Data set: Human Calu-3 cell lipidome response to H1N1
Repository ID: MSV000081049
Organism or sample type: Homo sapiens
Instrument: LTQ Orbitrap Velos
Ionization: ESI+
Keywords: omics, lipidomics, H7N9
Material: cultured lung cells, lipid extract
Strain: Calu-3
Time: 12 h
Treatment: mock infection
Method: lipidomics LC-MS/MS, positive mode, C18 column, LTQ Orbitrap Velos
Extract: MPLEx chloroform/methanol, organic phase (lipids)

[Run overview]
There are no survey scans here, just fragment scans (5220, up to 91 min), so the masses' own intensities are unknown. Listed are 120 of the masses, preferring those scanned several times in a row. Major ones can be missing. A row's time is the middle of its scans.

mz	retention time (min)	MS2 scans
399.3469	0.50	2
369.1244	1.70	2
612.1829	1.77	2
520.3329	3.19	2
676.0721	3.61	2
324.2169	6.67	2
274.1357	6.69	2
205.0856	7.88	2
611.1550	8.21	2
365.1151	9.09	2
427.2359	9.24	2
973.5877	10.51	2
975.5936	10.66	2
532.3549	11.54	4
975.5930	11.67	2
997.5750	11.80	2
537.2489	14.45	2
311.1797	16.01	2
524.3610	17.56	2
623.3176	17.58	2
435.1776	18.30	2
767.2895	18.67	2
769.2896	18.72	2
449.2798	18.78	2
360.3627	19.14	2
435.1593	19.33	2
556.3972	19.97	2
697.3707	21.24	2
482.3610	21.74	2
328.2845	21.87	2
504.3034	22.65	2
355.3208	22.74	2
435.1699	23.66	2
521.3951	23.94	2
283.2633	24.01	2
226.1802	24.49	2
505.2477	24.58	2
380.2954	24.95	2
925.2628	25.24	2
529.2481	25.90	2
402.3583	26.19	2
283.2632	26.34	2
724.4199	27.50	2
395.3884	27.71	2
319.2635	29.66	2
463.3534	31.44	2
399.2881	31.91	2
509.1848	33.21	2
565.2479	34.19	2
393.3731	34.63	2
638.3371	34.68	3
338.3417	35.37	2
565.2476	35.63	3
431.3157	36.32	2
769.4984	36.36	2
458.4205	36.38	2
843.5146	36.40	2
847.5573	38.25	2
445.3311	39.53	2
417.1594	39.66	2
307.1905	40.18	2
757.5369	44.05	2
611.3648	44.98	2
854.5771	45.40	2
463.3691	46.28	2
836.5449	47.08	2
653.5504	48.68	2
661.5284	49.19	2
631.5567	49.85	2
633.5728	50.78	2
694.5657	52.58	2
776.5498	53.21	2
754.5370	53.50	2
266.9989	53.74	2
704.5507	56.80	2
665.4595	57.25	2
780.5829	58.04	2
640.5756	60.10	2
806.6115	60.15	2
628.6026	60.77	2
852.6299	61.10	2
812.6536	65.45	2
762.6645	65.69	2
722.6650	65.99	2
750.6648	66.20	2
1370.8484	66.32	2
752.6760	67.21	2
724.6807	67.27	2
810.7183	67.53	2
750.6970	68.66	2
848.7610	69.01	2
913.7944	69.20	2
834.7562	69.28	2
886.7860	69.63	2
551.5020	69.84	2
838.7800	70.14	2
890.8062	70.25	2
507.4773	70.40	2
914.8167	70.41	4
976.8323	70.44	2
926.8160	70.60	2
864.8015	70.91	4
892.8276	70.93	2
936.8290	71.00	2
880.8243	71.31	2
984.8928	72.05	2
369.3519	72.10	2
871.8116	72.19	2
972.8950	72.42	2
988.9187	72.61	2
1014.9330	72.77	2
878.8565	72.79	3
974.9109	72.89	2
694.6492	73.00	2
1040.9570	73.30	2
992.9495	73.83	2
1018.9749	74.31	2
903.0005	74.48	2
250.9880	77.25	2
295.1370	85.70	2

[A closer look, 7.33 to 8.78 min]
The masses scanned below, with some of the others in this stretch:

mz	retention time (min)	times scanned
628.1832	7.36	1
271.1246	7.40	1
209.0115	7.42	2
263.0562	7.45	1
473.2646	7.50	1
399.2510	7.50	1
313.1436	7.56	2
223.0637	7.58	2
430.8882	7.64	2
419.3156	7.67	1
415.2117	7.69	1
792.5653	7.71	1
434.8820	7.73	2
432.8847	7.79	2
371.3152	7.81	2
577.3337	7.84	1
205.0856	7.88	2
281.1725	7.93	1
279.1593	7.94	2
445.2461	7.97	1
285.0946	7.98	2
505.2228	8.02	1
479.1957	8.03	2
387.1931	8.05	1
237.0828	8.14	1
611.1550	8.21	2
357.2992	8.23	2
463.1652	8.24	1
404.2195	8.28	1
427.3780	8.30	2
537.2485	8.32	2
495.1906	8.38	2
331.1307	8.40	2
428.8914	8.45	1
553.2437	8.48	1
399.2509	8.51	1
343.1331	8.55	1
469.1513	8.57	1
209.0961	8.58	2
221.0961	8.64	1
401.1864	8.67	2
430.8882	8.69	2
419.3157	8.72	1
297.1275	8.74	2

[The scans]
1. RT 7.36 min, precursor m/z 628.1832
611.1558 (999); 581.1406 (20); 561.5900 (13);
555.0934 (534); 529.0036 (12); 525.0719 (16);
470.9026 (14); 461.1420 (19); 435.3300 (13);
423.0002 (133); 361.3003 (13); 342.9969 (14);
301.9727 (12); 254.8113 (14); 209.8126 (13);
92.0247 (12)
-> Losses from the precursor: NH3 to 611.1558. Candidate ion formulas, none certain: C22H34N3O18+ 0.56. Assuming C22H34N3O18+: fragment formulas: 611.1558 C22H31N2O18+, 555.0934 C18H23N2O18+, 423.0002 C8H11N2O18+.

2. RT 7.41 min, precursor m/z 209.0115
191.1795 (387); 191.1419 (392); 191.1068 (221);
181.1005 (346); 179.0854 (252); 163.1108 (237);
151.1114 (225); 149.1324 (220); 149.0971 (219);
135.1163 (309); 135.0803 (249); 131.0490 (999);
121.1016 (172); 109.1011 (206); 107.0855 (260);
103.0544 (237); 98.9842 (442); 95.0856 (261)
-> Unassigned.

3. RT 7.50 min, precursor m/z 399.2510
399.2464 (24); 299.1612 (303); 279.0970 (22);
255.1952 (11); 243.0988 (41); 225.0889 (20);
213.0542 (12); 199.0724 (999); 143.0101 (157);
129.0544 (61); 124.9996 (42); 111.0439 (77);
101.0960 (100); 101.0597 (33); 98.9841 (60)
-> [M+H]+ of Tri(butoxyethyl)phosphate (C18H39O7P); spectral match. CCCCOCCOP(=O)(OCCOCCCC)OCCOCCCC.
Annotated peaks:
  98.9841: H4O4P+
  101.0960: C6H13O+ (piece *CCOCCCC)
  124.9996: C2H6O4P+
  143.0101: C2H8O5P+
  199.0724: C6H16O5P+
  225.0889: C8H18O5P+
  243.0988: C8H20O6P+
  299.1612: C12H28O6P+ (piece *OP(=O)(OCCOCCCC)OCCOCCCC)
  399.2464: C18H40O7P+ precursor

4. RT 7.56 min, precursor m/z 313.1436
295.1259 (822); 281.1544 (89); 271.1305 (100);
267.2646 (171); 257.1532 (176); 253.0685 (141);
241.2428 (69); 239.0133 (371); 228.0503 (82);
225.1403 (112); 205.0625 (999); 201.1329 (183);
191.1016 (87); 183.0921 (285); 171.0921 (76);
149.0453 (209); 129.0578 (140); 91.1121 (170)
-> Ion formula C19H21O4+; adduct and structure open. A better scan would help confirm this. Some main peaks are unassigned, so the spectrum may be mixed.

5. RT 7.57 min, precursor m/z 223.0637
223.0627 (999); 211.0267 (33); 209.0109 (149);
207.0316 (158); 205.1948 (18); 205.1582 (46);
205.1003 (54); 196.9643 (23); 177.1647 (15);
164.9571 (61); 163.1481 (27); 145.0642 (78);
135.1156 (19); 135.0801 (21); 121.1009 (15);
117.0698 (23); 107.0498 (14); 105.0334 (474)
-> Likely siloxane background ion. A better scan would help confirm this.

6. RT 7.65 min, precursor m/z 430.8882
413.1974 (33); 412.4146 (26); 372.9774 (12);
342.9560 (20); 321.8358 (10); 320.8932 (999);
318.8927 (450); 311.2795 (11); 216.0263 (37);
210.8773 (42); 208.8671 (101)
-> Likely inorganic or metal-containing ion. A better scan would help confirm this.

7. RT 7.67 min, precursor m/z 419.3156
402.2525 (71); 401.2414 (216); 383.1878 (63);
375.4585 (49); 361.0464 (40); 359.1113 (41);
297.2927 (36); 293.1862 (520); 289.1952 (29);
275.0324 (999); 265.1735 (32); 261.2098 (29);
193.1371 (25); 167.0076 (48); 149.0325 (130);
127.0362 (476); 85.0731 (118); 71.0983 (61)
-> Ion formula C26H43O4+; adduct and structure open. A better scan would help confirm this. Some main peaks are unassigned, so the spectrum may be mixed.

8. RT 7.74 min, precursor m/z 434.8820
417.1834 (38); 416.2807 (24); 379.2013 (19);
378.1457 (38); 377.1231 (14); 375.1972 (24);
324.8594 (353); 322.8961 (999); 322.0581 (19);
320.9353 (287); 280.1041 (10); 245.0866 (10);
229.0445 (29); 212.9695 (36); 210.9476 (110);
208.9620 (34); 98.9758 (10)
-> Likely inorganic or metal-containing ion.

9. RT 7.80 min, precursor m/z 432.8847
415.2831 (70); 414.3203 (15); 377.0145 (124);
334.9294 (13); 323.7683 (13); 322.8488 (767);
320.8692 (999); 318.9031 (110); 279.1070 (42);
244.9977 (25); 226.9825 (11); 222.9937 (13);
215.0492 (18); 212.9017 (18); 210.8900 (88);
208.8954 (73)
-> Likely inorganic or metal-containing ion. A better scan would help confirm this.

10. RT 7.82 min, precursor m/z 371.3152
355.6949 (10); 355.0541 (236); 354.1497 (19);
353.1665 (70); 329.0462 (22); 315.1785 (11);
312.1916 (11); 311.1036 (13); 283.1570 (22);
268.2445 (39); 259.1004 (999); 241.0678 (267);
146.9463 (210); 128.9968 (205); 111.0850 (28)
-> Ion formula C22H43O4+; adduct and structure open. A better scan would help confirm this. Some main peaks are unassigned, so the spectrum may be mixed.

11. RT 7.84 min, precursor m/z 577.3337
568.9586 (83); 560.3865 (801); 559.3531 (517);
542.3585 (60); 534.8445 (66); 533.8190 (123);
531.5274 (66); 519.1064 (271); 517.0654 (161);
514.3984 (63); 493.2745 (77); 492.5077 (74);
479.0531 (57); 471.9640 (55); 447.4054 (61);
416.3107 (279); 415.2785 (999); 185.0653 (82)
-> Ion formula C30H50NaO9+; adduct and structure open. A better scan would help confirm this.

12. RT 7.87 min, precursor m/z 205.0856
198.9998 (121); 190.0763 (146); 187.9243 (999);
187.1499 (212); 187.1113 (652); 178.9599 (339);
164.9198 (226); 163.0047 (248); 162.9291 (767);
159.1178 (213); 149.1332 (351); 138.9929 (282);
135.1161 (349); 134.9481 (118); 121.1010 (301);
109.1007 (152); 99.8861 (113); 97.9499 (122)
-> No annotation.

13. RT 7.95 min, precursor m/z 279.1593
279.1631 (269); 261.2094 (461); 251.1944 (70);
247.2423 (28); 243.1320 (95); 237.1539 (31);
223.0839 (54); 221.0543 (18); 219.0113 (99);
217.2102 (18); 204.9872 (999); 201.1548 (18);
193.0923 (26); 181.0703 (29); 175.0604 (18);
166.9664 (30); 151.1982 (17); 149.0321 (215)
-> Ion formula C16H23O4+; adduct and structure open. A better scan would help confirm this. Some main peaks are unassigned, so the spectrum may be mixed.

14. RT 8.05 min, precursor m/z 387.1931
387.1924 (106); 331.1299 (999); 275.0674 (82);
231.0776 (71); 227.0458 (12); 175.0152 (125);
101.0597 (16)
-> Losses from the precursor: C4H8 to 331.1299. Candidate ion formulas, none certain: C19H32O6P+ 0.54; C24H28NaO3+ 0.08. If right, neutral C19H31O6P, [M+H]+. Assuming C19H32O6P+: assigned ions: 331.1299 C15H24O6P+, 275.0674 C11H16O6P+, 231.0776 C10H16O4P+, 175.0152 C6H8O4P+. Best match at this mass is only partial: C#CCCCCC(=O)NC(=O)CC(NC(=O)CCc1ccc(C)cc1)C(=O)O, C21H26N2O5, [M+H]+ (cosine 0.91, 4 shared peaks).

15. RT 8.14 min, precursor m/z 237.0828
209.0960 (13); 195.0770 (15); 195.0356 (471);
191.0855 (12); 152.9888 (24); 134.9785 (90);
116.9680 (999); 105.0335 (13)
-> Likely inorganic or metal-containing ion.

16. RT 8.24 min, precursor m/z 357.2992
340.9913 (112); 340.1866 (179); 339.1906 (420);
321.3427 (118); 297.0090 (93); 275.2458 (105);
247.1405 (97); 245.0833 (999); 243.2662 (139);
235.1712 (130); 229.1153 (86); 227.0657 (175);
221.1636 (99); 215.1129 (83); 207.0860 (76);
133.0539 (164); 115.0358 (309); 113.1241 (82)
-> Tentative composition C21H41O4+. A better scan would help confirm this. Some main peaks are unassigned, so the spectrum may be mixed.

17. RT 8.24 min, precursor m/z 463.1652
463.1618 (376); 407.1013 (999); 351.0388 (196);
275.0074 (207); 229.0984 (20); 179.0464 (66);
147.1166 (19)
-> Losses from the precursor: C4H8 to 407.1013. Candidate ion formulas, none certain: C20H33O8P2+ 0.29.

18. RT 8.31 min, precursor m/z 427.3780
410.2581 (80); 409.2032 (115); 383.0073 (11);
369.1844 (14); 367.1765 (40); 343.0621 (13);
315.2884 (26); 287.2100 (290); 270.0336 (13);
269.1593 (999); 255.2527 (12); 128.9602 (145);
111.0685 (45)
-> Ion formula C26H51O4+; adduct and structure open. A better scan would help confirm this. Some main peaks are unassigned, so the spectrum may be mixed.

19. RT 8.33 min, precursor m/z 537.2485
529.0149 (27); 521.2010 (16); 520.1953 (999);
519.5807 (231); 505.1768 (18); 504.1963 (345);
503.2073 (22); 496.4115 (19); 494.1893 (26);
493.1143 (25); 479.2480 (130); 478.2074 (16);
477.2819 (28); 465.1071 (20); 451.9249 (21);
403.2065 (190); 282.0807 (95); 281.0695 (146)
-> Likely siloxane background ion. A better scan would help confirm this.

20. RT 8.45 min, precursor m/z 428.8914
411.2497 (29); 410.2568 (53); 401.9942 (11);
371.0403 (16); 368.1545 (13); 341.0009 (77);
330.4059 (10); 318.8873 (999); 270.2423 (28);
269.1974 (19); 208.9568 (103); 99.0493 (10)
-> Tentative composition C9H16Cl6O4P+. A better scan would help confirm this.

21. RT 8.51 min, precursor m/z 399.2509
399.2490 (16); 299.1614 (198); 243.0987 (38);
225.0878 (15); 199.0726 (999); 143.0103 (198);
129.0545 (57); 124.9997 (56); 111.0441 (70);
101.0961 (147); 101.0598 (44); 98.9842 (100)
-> Level 3: C18H39O7P | [M+H]+ | Tri(butoxyethyl)phosphate or isomer | CCCCOCCOP(=O)(OCCOCCCC)OCCOCCCC. Compound class: Organic acids and derivatives / Organic phosphoric acids and derivatives.
Annotated peaks:
  98.9842: H4O4P+
  101.0961: C6H13O+
  124.9997: C2H6O4P+
  143.0103: C2H8O5P+
  199.0726: C6H16O5P+
  225.0878: C8H18O5P+
  243.0987: C8H20O6P+
  299.1614: C12H28O6P+
  399.2490: C18H40O7P+ precursor

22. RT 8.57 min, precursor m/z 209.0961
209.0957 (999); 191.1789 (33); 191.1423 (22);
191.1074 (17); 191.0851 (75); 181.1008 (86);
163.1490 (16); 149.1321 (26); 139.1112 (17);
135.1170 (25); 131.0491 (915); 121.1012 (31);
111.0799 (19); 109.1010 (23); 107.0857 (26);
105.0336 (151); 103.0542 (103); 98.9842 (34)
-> Tentatively Chalcone, O=C(C=Cc1ccccc1)c1ccccc1 (C15H12O, [M+H]+). Class: Linear 1,3-diarylpropanoids.
Annotated peaks:
  103.0542: C8H7+
  105.0336: C7H5O+
  131.0491: C9H7O+
  181.1008: C14H13+
  191.0851: C15H11+
  209.0957: C15H13O+ precursor
Ranked candidates for C15H12O [M+H]+:
  Chalcone, O=C(C=Cc1ccccc1)c1ccccc1, p=0.50
  something else, p=0.50

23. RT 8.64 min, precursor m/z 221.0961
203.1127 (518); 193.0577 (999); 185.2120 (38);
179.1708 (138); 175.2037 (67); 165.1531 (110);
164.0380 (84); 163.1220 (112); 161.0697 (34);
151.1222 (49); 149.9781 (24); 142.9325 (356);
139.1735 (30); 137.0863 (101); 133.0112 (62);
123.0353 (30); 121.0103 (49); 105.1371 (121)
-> Ion formula C16H13O+; adduct and structure open. A better scan would help confirm this. Some main peaks are unassigned, so the spectrum may be mixed.

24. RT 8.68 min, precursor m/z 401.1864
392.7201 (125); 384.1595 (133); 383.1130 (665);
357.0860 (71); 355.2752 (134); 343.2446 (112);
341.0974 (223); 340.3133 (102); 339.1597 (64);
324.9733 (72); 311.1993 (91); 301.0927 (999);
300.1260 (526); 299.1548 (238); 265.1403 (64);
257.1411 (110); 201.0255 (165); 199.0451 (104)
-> Tentative composition C25H25N2O3+. Some main peaks are unassigned, so the spectrum may be mixed.

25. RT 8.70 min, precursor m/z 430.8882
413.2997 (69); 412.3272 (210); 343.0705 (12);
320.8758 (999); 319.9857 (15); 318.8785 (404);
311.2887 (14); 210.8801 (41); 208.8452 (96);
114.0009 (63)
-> Likely inorganic or metal-containing ion. A better scan would help confirm this.

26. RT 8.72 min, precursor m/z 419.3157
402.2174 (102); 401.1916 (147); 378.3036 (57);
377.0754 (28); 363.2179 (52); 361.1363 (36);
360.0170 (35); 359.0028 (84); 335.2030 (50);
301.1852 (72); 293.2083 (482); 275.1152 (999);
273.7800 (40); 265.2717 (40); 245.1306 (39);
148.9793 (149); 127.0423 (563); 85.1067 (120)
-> Tentative composition C26H43O4+. A better scan would help confirm this. Some main peaks are unassigned, so the spectrum may be mixed.

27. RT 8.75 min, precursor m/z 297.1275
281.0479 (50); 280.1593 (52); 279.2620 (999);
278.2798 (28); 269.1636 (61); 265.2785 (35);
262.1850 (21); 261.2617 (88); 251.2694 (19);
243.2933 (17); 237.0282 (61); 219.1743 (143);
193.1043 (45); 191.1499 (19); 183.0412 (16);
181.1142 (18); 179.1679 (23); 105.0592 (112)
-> Ion formula C22H17O+; adduct and structure open. A better scan would help confirm this. Some main peaks are unassigned, so the spectrum may be mixed.

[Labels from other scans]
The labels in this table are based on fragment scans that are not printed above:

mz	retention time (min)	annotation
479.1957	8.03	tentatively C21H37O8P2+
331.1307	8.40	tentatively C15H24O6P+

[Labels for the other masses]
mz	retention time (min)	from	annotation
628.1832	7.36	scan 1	unknown
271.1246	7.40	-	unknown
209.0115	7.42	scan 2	unknown
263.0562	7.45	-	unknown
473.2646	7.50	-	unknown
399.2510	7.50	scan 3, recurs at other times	putatively Tri(butoxyethyl)phosphate, C18H39O7P [M+H]+, usually a lab contaminant (perhaps background, or a peak's tail)
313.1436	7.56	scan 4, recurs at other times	probably C19H21O4+ (the spectrum may be mixed) (perhaps background, or a peak's tail)
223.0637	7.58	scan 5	probably a siloxane background ion
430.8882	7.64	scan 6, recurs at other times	probably an inorganic or metal-containing ion (perhaps background, or a peak's tail)
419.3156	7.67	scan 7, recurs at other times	probably C26H43O4+ (the spectrum may be mixed) (perhaps background, or a peak's tail)
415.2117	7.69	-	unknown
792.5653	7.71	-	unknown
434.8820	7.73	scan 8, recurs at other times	probably an inorganic or metal-containing ion (perhaps background, or a peak's tail)
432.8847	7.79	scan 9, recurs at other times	probably an inorganic or metal-containing ion (perhaps background, or a peak's tail)
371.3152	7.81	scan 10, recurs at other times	probably C22H43O4+ (the spectrum may be mixed) (perhaps background, or a peak's tail)
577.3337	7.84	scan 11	probably C30H50NaO9+
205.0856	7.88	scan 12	unknown
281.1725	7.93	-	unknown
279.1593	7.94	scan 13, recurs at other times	probably C16H23O4+ (the spectrum may be mixed) (perhaps background, or a peak's tail)
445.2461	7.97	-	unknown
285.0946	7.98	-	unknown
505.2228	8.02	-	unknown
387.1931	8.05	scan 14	unknown
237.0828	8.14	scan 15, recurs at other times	probably an inorganic or metal-containing ion (perhaps background, or a peak's tail)
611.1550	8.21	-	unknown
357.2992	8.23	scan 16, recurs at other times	tentatively C21H41O4+ (the spectrum may be mixed) (perhaps background, or a peak's tail)
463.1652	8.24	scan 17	unknown
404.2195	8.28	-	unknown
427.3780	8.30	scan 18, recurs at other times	probably C26H51O4+ (the spectrum may be mixed) (perhaps background, or a peak's tail)
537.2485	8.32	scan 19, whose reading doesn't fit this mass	unknown
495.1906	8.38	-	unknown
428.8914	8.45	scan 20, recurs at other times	tentatively C9H16Cl6O4P+ (perhaps background, or a peak's tail)
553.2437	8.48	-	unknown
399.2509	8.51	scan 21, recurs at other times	tentatively Tri(butoxyethyl)phosphate or an isomer, C18H39O7P [M+H]+, usually a lab contaminant (perhaps background, or a peak's tail)
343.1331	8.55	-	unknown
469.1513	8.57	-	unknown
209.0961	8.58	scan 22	tentatively Chalcone, C15H12O [M+H]+
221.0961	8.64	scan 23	probably C16H13O+ (the spectrum may be mixed)
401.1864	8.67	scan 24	tentatively C25H25N2O3+ (the spectrum may be mixed)
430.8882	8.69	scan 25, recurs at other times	probably an inorganic or metal-containing ion (perhaps background, or a peak's tail)
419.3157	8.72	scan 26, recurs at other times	tentatively C26H43O4+ (the spectrum may be mixed) (perhaps background, or a peak's tail)
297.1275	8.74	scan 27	probably C22H17O+ (the spectrum may be mixed)